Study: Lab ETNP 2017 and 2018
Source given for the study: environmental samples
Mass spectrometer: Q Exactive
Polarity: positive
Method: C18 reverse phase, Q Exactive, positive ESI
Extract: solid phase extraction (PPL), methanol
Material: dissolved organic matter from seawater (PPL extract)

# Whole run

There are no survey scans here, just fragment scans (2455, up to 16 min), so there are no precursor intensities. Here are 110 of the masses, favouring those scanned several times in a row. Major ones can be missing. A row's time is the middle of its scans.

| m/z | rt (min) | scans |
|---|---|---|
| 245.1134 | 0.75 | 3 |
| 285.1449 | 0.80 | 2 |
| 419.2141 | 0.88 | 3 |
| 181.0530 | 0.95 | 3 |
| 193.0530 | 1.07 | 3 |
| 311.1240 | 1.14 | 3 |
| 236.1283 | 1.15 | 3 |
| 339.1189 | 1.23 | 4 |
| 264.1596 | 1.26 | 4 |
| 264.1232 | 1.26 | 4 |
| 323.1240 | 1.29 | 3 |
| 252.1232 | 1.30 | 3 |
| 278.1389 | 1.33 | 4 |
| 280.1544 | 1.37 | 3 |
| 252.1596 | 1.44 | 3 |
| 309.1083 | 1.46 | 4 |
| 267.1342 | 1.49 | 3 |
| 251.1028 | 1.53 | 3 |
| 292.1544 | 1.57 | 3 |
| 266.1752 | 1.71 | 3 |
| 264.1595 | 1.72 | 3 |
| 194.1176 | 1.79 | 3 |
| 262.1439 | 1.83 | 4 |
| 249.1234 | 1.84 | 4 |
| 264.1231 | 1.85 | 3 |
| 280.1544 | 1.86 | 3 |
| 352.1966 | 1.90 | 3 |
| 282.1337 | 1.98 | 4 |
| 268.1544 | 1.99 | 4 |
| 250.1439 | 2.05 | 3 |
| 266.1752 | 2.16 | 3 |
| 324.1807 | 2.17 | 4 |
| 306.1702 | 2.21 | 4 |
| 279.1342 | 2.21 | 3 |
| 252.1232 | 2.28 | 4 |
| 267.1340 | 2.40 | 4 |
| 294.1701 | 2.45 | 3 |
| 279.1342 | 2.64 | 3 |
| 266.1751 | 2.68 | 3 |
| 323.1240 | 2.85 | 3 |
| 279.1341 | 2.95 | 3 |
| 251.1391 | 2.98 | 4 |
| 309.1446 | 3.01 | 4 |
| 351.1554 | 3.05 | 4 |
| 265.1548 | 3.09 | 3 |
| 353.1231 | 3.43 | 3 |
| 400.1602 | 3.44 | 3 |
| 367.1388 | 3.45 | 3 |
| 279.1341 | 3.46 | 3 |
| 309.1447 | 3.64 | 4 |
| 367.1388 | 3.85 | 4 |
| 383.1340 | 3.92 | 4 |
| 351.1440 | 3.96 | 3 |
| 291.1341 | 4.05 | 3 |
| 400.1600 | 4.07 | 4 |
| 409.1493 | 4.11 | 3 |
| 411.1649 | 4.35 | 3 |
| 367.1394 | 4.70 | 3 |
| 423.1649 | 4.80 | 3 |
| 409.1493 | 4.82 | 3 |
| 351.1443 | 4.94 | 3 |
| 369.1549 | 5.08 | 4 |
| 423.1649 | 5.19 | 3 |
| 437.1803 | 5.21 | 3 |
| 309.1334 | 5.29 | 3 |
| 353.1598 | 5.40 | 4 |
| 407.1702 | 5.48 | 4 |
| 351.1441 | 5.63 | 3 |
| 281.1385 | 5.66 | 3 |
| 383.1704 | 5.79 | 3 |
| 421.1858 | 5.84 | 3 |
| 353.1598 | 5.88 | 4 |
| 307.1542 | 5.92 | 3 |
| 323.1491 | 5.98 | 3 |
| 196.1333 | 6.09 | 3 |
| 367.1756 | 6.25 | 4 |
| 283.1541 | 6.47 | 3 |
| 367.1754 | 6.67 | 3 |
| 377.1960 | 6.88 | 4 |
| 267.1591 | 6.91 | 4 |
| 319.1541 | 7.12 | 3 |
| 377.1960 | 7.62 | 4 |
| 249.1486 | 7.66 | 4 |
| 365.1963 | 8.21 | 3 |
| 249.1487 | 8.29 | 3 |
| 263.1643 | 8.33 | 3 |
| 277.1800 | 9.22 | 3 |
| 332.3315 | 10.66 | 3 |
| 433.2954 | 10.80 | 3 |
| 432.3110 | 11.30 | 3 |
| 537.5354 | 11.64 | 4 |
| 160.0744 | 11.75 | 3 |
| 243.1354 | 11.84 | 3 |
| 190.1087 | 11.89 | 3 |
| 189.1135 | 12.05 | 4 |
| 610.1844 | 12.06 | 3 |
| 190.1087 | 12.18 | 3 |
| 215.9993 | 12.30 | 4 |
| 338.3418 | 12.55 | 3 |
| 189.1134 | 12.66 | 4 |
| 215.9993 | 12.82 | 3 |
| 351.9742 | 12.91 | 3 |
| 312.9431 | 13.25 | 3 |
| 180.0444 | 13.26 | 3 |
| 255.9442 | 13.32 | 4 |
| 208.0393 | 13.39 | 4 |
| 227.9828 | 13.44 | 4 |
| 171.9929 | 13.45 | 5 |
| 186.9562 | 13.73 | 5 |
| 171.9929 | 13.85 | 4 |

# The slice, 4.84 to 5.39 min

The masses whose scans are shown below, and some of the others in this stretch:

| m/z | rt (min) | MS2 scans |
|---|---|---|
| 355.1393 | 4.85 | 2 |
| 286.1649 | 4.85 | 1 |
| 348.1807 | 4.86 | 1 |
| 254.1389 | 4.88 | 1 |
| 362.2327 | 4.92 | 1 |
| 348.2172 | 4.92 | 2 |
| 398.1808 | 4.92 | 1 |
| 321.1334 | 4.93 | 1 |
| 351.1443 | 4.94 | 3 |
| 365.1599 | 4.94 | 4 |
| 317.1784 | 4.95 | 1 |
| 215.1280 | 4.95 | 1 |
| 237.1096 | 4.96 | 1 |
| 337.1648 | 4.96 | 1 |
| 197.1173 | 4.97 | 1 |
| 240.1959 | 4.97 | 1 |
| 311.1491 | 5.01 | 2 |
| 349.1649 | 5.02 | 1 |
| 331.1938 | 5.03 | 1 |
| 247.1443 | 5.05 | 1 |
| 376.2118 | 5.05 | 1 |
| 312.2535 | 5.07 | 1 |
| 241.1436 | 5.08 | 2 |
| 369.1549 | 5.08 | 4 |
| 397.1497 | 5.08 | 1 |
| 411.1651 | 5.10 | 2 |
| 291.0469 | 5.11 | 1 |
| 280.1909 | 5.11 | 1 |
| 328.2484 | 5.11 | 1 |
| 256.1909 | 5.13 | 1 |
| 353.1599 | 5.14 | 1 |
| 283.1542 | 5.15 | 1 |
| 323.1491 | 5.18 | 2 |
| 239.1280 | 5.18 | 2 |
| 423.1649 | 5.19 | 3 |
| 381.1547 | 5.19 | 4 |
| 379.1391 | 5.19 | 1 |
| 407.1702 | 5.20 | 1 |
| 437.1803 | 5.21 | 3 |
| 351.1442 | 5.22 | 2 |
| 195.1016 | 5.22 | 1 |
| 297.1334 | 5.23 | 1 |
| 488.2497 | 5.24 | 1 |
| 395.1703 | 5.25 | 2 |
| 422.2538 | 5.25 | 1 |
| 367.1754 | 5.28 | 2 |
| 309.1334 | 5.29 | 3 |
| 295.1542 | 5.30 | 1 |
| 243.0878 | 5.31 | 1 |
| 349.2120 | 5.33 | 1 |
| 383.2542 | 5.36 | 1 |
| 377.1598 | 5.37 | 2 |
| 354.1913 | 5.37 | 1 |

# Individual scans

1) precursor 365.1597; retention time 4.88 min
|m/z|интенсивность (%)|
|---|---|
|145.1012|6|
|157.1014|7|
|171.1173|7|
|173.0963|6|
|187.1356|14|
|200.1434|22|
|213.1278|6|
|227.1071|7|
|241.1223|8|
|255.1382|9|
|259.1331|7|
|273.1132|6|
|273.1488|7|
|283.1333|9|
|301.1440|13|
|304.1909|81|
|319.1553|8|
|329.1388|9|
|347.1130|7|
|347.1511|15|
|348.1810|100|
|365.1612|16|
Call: Likely formula C19H24O7 ([M+H]+, ion C19H25O7+). Some main peaks are unassigned, so the spectrum may be mixed.

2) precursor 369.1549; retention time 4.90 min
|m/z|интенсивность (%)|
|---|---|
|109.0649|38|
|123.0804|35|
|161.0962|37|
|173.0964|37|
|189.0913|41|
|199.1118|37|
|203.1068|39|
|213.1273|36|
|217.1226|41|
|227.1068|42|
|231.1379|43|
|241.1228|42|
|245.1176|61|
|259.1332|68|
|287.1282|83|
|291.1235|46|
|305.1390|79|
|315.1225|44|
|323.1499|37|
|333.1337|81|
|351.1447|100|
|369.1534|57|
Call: Likely formula C18H24O8 ([M+H]+, ion C18H25O8+).
Peaks:
m/z 109.0649 C7H9O+
m/z 123.0804 C8H11O+
m/z 161.0962 C11H13O+
m/z 173.0964 C12H13O+
m/z 189.0913 C12H13O2+
m/z 199.1118 C14H15O+
m/z 203.1068 C13H15O2+
m/z 213.1273 C15H17O+
m/z 217.1226 C14H17O2+
m/z 227.1068 C15H15O2+
m/z 231.1379 C15H19O2+
m/z 241.1228 C16H17O2+
m/z 245.1176 C15H17O3+
m/z 259.1332 C16H19O3+
m/z 287.1282 C17H19O4+
m/z 291.1235 C16H19O5+
m/z 305.1390 C17H21O5+
m/z 315.1225 C18H19O5+
m/z 323.1499 C17H23O6+
m/z 333.1337 C18H21O6+
m/z 351.1447 C18H23O7+
m/z 369.1534 C18H25O8+ precursor

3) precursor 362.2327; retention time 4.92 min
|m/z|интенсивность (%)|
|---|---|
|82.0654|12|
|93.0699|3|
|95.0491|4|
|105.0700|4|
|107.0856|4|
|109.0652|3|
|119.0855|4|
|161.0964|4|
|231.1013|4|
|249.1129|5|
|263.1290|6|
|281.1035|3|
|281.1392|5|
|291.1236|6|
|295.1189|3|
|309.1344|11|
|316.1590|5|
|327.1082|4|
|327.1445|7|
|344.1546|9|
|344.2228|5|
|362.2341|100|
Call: Best ion formula, uncertain: C21H32NO4+.
Peaks:
m/z 82.0654 C5H8N+
m/z 93.0699 C7H9+
m/z 95.0491 C6H7O+
m/z 105.0700 C8H9+
m/z 107.0856 C8H11+
m/z 109.0652 C7H9O+
m/z 119.0855 C9H11+
m/z 161.0964 C11H13O+
m/z 231.1013 C14H15O3+
m/z 249.1129 C14H17O4+
m/z 344.2228 C21H30NO3+
m/z 362.2341 C21H32NO4+ precursor

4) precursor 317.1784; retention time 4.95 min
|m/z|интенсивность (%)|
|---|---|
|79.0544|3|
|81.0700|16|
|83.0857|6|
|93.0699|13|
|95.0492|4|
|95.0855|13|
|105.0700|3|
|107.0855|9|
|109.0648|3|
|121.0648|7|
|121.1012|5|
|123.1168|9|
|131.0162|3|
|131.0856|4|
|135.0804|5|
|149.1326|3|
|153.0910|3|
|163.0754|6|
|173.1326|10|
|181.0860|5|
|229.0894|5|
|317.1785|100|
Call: Best ion formula, uncertain: C16H29O4S+. This ion alone may not settle the call.
Peaks:
m/z 79.0544 C6H7+
m/z 81.0700 C6H9+
m/z 83.0857 C6H11+
m/z 93.0699 C7H9+
m/z 95.0492 C6H7O+
m/z 95.0855 C7H11+
m/z 105.0700 C8H9+
m/z 107.0855 C8H11+
m/z 109.0648 C7H9O+
m/z 121.0648 C8H9O+
m/z 123.1168 C9H15+
m/z 131.0162 C5H7O2S+
m/z 131.0856 C10H11+
m/z 149.1326 C11H17+
m/z 153.0910 C9H13O2+
m/z 163.0754 C10H11O2+
m/z 173.1326 C13H17+
m/z 181.0860 C10H13O3+
m/z 229.0894 C11H17O3S+
m/z 317.1785 C16H29O4S+ precursor

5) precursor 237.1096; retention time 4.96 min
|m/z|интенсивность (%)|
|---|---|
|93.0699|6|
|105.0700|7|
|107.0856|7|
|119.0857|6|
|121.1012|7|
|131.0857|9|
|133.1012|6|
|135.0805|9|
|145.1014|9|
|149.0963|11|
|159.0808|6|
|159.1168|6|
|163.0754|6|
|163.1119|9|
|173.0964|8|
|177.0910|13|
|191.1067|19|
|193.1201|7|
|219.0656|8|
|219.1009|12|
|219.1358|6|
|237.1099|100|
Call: Best ion formula, uncertain: C11H18NaO4+.
Peaks:
m/z 93.0699 C7H9+
m/z 105.0700 C8H9+
m/z 107.0856 C8H11+
m/z 119.0857 C9H11+
m/z 131.0857 C10H11+
m/z 149.0963 C10H13O+
m/z 159.0808 C11H11O+
m/z 163.0754 C10H11O2+
m/z 163.1119 C11H15O+
m/z 177.0910 C11H13O2+
m/z 193.1201 C10H18NaO2+
m/z 237.1099 C11H18NaO4+ precursor

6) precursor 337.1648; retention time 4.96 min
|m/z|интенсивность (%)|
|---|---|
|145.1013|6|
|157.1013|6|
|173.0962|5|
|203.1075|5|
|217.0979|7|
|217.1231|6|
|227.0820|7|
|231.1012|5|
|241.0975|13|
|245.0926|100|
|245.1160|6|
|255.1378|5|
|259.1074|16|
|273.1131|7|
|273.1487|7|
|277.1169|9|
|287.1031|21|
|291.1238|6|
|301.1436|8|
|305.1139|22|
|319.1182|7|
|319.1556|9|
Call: Likely formula C18H24O6 ([M+H]+, ion C18H25O6+). Some main peaks are unassigned, so the spectrum may be mixed.

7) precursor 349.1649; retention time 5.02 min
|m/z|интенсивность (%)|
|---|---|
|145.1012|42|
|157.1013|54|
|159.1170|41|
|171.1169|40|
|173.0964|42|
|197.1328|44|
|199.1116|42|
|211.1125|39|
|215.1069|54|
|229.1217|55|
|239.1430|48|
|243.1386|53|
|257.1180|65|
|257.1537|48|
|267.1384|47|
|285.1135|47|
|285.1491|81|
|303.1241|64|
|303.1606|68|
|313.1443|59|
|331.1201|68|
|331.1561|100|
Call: Likely formula C19H24O6 ([M+H]+, ion C19H25O6+).
Peaks:
m/z 157.1013 C12H13+
m/z 171.1169 C13H15+
m/z 173.0964 C12H13O+
m/z 197.1328 C15H17+
m/z 199.1116 C14H15O+
m/z 211.1125 C15H15O+
m/z 215.1069 C14H15O2+
m/z 229.1217 C15H17O2+
m/z 239.1430 C17H19O+
m/z 243.1386 C16H19O2+
m/z 257.1180 C16H17O3+
m/z 257.1537 C17H21O2+
m/z 267.1384 C18H19O2+
m/z 285.1491 C18H21O3+
m/z 313.1443 C19H21O4+

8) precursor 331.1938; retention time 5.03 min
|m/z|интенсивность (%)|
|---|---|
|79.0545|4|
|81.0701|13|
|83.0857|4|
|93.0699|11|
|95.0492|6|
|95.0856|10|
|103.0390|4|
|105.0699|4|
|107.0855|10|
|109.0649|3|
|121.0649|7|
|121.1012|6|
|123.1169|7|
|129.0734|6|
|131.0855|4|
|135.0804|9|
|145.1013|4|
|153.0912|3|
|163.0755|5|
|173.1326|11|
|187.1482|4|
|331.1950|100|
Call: Formula candidates: C17H31O4S+ 0.68. The first would be C17H30O4S as [M+H]+. If C17H31O4S+: fragments: 187.1482 C14H19+, 173.1326 C13H17+, 163.0755 C10H11O2+, 153.0912 C9H13O2+, 131.0855 C10H11+, 129.0734 C7H13S+, 123.1169 C9H15+, 121.0649 C8H9O+, 109.0649 C7H9O+, 107.0855 C8H11+, 105.0699 C8H9+, 103.0390 C4H7O3+, 95.0856 C7H11+, 95.0492 C6H7O+, 93.0699 C7H9+, 83.0857 C6H11+, 81.0701 C6H9+, 79.0545 C6H7+. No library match.

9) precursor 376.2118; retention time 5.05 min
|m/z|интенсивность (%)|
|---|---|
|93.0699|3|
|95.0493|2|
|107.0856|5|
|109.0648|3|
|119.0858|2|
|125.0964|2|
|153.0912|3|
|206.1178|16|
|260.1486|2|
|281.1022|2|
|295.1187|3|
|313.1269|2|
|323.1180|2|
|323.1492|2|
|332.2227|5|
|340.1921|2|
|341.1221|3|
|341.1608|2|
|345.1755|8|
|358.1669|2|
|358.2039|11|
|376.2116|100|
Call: Likely formula C21H29NO5 ([M+H]+, ion C21H30NO5+).
Peaks:
m/z 93.0699 C7H9+
m/z 95.0493 C6H7O+
m/z 107.0856 C8H11+
m/z 109.0648 C7H9O+
m/z 119.0858 C9H11+
m/z 125.0964 C8H13O+
m/z 153.0912 C9H13O2+
m/z 206.1178 C12H16NO2+
m/z 260.1486 C12H22NO5+
m/z 332.2227 C20H30NO3+
m/z 376.2116 C21H30NO5+ precursor
Ranked candidates for C21H29NO5 [M+H]+:
0.22 CCC1C2C(CCCN3C(C4CCC(=O)O4)CCC23)OC12C=C(C)C(=O)O2
0.78 not listed

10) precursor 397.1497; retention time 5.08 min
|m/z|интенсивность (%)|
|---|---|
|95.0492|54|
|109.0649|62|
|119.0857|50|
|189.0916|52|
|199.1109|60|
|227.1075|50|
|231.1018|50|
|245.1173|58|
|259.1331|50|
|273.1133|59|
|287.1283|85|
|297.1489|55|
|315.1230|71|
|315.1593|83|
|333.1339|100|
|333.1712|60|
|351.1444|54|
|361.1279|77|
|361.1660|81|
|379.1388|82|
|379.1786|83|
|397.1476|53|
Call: Likely formula C19H24O9 ([M+H]+, ion C19H25O9+).
Peaks:
m/z 95.0492 C6H7O+
m/z 109.0649 C7H9O+
m/z 119.0857 C9H11+
m/z 189.0916 C12H13O2+
m/z 199.1109 C14H15O+
m/z 227.1075 C15H15O2+
m/z 231.1018 C14H15O3+
m/z 245.1173 C15H17O3+
m/z 259.1331 C16H19O3+
m/z 273.1133 C16H17O4+
m/z 287.1283 C17H19O4+
m/z 315.1230 C18H19O5+
m/z 333.1339 C18H21O6+
m/z 351.1444 C18H23O7+
m/z 361.1279 C19H21O7+
m/z 379.1388 C19H23O8+
m/z 397.1476 C19H25O9+ precursor

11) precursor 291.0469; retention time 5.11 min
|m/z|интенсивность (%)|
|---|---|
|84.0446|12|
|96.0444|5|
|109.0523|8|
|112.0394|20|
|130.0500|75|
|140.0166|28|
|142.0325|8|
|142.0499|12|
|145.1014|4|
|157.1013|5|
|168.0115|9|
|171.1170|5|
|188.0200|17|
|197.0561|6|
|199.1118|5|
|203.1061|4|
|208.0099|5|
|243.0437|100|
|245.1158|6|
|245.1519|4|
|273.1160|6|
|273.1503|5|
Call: Likely formula C10H14N2O4S2 ([M+H]+, ion C10H15N2O4S2+).
Peaks:
m/z 84.0446 C4H6NO+
m/z 96.0444 C5H6NO+
m/z 112.0394 C5H6NO2+
m/z 130.0500 C5H8NO3+
m/z 140.0166 C6H6NOS+
m/z 142.0325 C6H8NOS+
m/z 142.0499 C6H8NO3+
m/z 168.0115 C7H6NO2S+
m/z 188.0200 C7H10NOS2+
m/z 197.0561 C8H9N2O4+
m/z 208.0099 C6H10NO3S2+
m/z 243.0437 C9H11N2O4S+

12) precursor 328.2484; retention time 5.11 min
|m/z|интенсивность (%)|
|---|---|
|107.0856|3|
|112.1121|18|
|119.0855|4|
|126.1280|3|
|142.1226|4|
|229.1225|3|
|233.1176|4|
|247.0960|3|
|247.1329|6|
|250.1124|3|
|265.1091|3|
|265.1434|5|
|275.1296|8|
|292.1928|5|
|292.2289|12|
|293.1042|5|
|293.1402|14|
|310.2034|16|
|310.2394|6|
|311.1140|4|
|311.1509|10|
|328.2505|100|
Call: Fragments with one fitting formula: 142.1226 C8H16NO+, 126.1280 C8H16N+, 119.0855 C9H11+, 112.1121 C7H14N+, 107.0856 C8H11+. No confident formula. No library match.

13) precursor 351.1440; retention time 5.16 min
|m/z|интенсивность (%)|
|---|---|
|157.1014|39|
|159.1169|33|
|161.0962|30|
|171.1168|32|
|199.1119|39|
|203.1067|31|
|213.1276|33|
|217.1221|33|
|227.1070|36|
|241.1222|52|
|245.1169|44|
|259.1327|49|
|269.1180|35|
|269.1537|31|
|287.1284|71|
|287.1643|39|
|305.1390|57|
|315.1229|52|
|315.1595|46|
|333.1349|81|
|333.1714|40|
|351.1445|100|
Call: Likely formula C18H22O7 ([M+H]+, ion C18H23O7+).
Peaks:
m/z 157.1014 C12H13+
m/z 161.0962 C11H13O+
m/z 171.1168 C13H15+
m/z 199.1119 C14H15O+
m/z 203.1067 C13H15O2+
m/z 213.1276 C15H17O+
m/z 217.1221 C14H17O2+
m/z 227.1070 C15H15O2+
m/z 241.1222 C16H17O2+
m/z 245.1169 C15H17O3+
m/z 259.1327 C16H19O3+
m/z 269.1180 C17H17O3+
m/z 287.1284 C17H19O4+
m/z 305.1390 C17H21O5+
m/z 315.1229 C18H19O5+
m/z 351.1445 C18H23O7+ precursor
Ranked candidates for C18H22O7 [M+H]+:
0.06 CC(O)C1OC(=O)C=C2C3(C)C(O)CCC4(C)C(=O)OC(C43)C3OC213
0.05 CCc1oc(=O)cc2c1CC1OC(=O)C3(C)C(O)C(O)C(O)C2(C)C13
0.03 CC(C)c1oc(=O)cc2c1C(O)C1OC(=O)C3CC(O)C(O)C2(C)C31
0.86 not listed

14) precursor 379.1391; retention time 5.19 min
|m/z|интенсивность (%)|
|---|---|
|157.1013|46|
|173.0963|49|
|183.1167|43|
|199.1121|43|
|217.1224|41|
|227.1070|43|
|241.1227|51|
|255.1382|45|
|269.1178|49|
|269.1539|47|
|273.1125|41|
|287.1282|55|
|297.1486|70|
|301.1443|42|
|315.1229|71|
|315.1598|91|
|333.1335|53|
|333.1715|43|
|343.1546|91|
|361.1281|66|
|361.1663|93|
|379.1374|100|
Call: Composition C19H23O8+; not identified further.
Peaks:
m/z 157.1013 C12H13+
m/z 173.0963 C12H13O+
m/z 183.1167 C14H15+
m/z 199.1121 C14H15O+
m/z 217.1224 C14H17O2+
m/z 227.1070 C15H15O2+
m/z 241.1227 C16H17O2+
m/z 255.1382 C17H19O2+
m/z 269.1178 C17H17O3+
m/z 273.1125 C16H17O4+
m/z 287.1282 C17H19O4+
m/z 301.1443 C18H21O4+
m/z 315.1229 C18H19O5+
m/z 333.1335 C18H21O6+
m/z 361.1281 C19H21O7+
m/z 379.1374 C19H23O8+ precursor

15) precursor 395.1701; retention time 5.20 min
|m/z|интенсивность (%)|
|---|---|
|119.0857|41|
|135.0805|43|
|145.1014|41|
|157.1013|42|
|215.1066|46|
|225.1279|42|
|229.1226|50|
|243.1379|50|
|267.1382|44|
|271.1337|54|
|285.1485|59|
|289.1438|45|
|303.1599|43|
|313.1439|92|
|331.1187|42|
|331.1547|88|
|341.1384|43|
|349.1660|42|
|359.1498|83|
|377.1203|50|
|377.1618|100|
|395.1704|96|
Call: Likely formula C20H26O8 ([M+H]+, ion C20H27O8+).
Peaks:
m/z 119.0857 C9H11+
m/z 157.1013 C12H13+
m/z 215.1066 C14H15O2+
m/z 225.1279 C16H17O+
m/z 229.1226 C15H17O2+
m/z 243.1379 C16H19O2+
m/z 267.1382 C18H19O2+
m/z 271.1337 C17H19O3+
m/z 285.1485 C18H21O3+
m/z 289.1438 C17H21O4+
m/z 303.1599 C18H23O4+
m/z 313.1439 C19H21O4+
m/z 331.1187 C18H19O6+
m/z 331.1547 C19H23O5+
m/z 341.1384 C20H21O5+
m/z 359.1498 C20H23O6+
m/z 395.1704 C20H27O8+ precursor

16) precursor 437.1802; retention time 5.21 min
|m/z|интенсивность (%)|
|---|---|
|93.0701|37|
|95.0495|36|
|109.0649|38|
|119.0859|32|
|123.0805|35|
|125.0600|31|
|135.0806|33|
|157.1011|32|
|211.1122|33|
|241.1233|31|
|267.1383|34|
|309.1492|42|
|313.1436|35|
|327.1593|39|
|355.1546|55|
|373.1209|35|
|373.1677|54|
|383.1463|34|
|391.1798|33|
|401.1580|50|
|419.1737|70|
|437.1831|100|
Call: Likely formula C22H28O9 ([M+H]+, ion C22H29O9+).
Peaks:
m/z 93.0701 C7H9+
m/z 95.0495 C6H7O+
m/z 109.0649 C7H9O+
m/z 119.0859 C9H11+
m/z 123.0805 C8H11O+
m/z 125.0600 C7H9O2+
m/z 157.1011 C12H13+
m/z 211.1122 C15H15O+
m/z 241.1233 C16H17O2+
m/z 267.1383 C18H19O2+
m/z 309.1492 C20H21O3+
m/z 313.1436 C19H21O4+
m/z 327.1593 C20H23O4+
m/z 355.1546 C21H23O5+
m/z 437.1831 C22H29O9+ precursor

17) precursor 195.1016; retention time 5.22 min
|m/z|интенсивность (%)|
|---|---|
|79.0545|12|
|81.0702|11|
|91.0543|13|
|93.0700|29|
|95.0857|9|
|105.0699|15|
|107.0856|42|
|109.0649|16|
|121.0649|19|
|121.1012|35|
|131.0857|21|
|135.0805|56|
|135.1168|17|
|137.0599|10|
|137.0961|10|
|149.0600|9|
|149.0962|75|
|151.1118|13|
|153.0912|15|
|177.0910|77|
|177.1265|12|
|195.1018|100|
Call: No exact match. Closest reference: Terrecyclic Acid, C=C1C(=O)CC2C3CCC(C(=O)O)C12CC3(C)C ([M+H]+ 249.1485), shifted by -54.0470 (-C4H6). That gives C11H14O3 ([M+H]+). The formula is firmer than the structure.
Peaks:
m/z 79.0545 C6H7+
m/z 81.0702 C6H9+
m/z 91.0543 C7H7+
m/z 93.0700 C7H9+
m/z 95.0857 C7H11+
m/z 105.0699 C8H9+
m/z 107.0856 C8H11+
m/z 109.0649 C7H9O+
m/z 121.0649 C8H9O+
m/z 131.0857 C10H11+
m/z 149.0962 C10H13O+
m/z 153.0912 C9H13O2+
m/z 177.0910 C11H13O2+
m/z 195.1018 C11H15O3+ precursor

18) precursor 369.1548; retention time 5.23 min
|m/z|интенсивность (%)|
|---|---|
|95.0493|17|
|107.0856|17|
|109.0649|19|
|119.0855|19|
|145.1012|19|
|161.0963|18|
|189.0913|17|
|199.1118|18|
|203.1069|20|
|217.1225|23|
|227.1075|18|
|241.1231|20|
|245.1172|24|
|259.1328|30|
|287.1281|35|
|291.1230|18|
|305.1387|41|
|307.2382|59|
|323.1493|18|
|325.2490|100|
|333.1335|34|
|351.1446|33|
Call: Best ion formula, uncertain: C18H25O8+.
Peaks:
m/z 95.0493 C6H7O+
m/z 107.0856 C8H11+
m/z 109.0649 C7H9O+
m/z 119.0855 C9H11+
m/z 161.0963 C11H13O+
m/z 189.0913 C12H13O2+
m/z 199.1118 C14H15O+
m/z 203.1069 C13H15O2+
m/z 217.1225 C14H17O2+
m/z 227.1075 C15H15O2+
m/z 241.1231 C16H17O2+
m/z 245.1172 C15H17O3+
m/z 259.1328 C16H19O3+
m/z 287.1281 C17H19O4+
m/z 291.1230 C16H19O5+
m/z 305.1387 C17H21O5+
m/z 323.1493 C17H23O6+
m/z 333.1335 C18H21O6+
m/z 351.1446 C18H23O7+

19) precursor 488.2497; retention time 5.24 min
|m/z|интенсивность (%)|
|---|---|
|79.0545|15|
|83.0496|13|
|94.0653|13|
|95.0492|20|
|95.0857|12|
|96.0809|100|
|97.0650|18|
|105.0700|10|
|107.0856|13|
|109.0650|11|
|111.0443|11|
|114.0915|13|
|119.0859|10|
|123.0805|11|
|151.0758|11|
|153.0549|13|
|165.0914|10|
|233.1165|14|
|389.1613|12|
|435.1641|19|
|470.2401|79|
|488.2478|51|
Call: Composition C23H38NO10+; not identified further.
Peaks:
m/z 79.0545 C6H7+
m/z 83.0496 C5H7O+
m/z 94.0653 C6H8N+
m/z 95.0492 C6H7O+
m/z 95.0857 C7H11+
m/z 96.0809 C6H10N+
m/z 97.0650 C6H9O+
m/z 105.0700 C8H9+
m/z 107.0856 C8H11+
m/z 109.0650 C7H9O+
m/z 111.0443 C6H7O2+
m/z 114.0915 C6H12NO+
m/z 119.0859 C9H11+
m/z 123.0805 C8H11O+
m/z 151.0758 C9H11O2+
m/z 153.0549 C8H9O3+
m/z 165.0914 C10H13O2+
m/z 233.1165 C14H17O3+
m/z 470.2401 C23H36NO9+
m/z 488.2478 C23H38NO10+ precursor

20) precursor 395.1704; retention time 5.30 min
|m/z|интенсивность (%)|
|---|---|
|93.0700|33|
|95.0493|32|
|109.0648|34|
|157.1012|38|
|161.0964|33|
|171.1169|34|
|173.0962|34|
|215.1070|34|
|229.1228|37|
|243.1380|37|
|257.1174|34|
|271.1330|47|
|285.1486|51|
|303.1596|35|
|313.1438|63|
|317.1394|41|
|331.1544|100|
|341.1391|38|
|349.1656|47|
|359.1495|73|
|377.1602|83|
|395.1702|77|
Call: Likely formula C20H26O8 ([M+H]+, ion C20H27O8+).
Peaks:
m/z 93.0700 C7H9+
m/z 95.0493 C6H7O+
m/z 109.0648 C7H9O+
m/z 157.1012 C12H13+
m/z 161.0964 C11H13O+
m/z 171.1169 C13H15+
m/z 173.0962 C12H13O+
m/z 215.1070 C14H15O2+
m/z 229.1228 C15H17O2+
m/z 243.1380 C16H19O2+
m/z 257.1174 C16H17O3+
m/z 271.1330 C17H19O3+
m/z 285.1486 C18H21O3+
m/z 303.1596 C18H23O4+
m/z 313.1438 C19H21O4+
m/z 317.1394 C18H21O5+
m/z 331.1544 C19H23O5+
m/z 341.1391 C20H21O5+
m/z 349.1656 C19H25O6+
m/z 359.1495 C20H23O6+
m/z 377.1602 C20H25O7+
m/z 395.1702 C20H27O8+ precursor

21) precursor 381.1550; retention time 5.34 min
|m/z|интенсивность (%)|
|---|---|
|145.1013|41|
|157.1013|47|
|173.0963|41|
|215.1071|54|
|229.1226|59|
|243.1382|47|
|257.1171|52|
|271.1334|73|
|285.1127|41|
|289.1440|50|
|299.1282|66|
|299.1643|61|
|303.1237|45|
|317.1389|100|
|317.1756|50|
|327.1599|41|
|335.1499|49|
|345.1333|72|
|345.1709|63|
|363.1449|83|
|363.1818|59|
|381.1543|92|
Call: Likely formula C19H24O8 ([M+H]+, ion C19H25O8+).
Peaks:
m/z 157.1013 C12H13+
m/z 173.0963 C12H13O+
m/z 215.1071 C14H15O2+
m/z 229.1226 C15H17O2+
m/z 243.1382 C16H19O2+
m/z 257.1171 C16H17O3+
m/z 271.1334 C17H19O3+
m/z 285.1127 C17H17O4+
m/z 289.1440 C17H21O4+
m/z 299.1282 C18H19O4+
m/z 303.1237 C17H19O5+
m/z 317.1389 C18H21O5+
m/z 335.1499 C18H23O6+
m/z 345.1333 C19H21O6+
m/z 363.1449 C19H23O7+
m/z 381.1543 C19H25O8+ precursor

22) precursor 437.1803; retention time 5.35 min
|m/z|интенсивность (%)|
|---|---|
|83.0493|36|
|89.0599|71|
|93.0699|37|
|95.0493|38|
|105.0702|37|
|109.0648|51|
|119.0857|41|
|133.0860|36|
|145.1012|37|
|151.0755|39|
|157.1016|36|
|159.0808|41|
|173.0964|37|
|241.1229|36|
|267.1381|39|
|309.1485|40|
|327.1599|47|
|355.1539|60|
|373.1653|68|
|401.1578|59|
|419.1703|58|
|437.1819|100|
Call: Likely formula C22H28O9 ([M+H]+, ion C22H29O9+). Class: Prenol lipids.
Peaks:
m/z 83.0493 C5H7O+
m/z 89.0599 C4H9O2+
m/z 93.0699 C7H9+
m/z 95.0493 C6H7O+
m/z 105.0702 C8H9+
m/z 109.0648 C7H9O+
m/z 119.0857 C9H11+
m/z 151.0755 C9H11O2+
m/z 157.1016 C12H13+
m/z 159.0808 C11H11O+
m/z 173.0964 C12H13O+
m/z 241.1229 C16H17O2+
m/z 267.1381 C18H19O2+
m/z 309.1485 C20H21O3+
m/z 327.1599 C20H23O4+
m/z 355.1539 C21H23O5+
m/z 373.1653 C21H25O6+
m/z 419.1703 C22H27O8+
m/z 437.1819 C22H29O9+ precursor

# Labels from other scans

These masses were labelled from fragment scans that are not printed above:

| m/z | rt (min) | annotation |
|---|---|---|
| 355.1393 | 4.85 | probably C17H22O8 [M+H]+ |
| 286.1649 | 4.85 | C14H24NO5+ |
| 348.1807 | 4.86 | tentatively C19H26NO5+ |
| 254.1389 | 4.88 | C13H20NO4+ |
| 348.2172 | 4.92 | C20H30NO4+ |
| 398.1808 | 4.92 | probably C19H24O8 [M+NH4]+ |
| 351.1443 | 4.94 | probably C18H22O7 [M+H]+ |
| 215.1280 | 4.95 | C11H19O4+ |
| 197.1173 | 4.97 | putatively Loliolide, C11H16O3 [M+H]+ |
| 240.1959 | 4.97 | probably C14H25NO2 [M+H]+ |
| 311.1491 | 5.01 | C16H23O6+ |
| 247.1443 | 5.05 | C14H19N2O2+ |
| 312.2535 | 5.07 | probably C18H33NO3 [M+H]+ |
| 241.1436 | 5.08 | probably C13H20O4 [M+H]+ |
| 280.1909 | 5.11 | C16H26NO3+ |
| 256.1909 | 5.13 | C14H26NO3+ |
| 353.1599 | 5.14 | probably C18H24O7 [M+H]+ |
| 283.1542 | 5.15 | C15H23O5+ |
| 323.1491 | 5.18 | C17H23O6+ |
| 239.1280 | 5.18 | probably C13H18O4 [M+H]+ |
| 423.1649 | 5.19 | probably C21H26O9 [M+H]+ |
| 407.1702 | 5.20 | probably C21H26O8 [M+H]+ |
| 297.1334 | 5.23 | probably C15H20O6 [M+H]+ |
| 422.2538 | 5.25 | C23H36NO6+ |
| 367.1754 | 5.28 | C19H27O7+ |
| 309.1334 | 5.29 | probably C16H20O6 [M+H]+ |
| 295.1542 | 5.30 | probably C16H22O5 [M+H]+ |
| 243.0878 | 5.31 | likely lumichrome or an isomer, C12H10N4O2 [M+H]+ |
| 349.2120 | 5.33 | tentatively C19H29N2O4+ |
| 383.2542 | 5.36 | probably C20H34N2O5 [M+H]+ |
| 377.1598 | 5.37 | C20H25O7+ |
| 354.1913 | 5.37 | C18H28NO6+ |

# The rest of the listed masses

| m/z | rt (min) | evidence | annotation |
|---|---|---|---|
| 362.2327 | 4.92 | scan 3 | tentatively C21H32NO4+ |
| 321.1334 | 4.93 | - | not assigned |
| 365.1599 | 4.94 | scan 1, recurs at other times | probably C19H24O7 [M+H]+ (the spectrum may be mixed) (perhaps background, or a peak's tail) |
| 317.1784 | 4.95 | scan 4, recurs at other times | tentatively C16H29O4S+ (perhaps background, or a peak's tail) |
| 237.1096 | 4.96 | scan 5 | tentatively C11H18NaO4+ |
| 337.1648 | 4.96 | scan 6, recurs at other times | probably C18H24O6 [M+H]+ (the spectrum may be mixed) (perhaps background, or a peak's tail) |
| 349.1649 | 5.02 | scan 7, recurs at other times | probably C19H24O6 [M+H]+ (perhaps background, or a peak's tail) |
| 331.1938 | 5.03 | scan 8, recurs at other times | not assigned (perhaps background, or a peak's tail) |
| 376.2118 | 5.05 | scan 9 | probably C21H29NO5 [M+H]+ |
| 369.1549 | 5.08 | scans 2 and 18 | probably C18H24O8 [M+H]+ |
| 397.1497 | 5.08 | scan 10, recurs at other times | probably C19H24O9 [M+H]+ (perhaps background, or a peak's tail) |
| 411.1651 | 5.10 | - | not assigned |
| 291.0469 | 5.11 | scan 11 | probably C10H14N2O4S2 [M+H]+ |
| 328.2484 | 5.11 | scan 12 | not assigned |
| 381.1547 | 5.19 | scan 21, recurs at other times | probably C19H24O8 [M+H]+ (perhaps background, or a peak's tail) |
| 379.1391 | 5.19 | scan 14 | C19H23O8+ |
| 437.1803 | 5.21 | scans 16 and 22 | probably C22H28O9 [M+H]+ |
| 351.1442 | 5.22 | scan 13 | probably C18H22O7 [M+H]+ |
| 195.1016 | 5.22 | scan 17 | probably C11H14O3 [M+H]+ |
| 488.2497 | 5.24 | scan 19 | C23H38NO10+ |
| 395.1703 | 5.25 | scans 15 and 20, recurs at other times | probably C20H26O8 [M+H]+ (perhaps background, or a peak's tail) |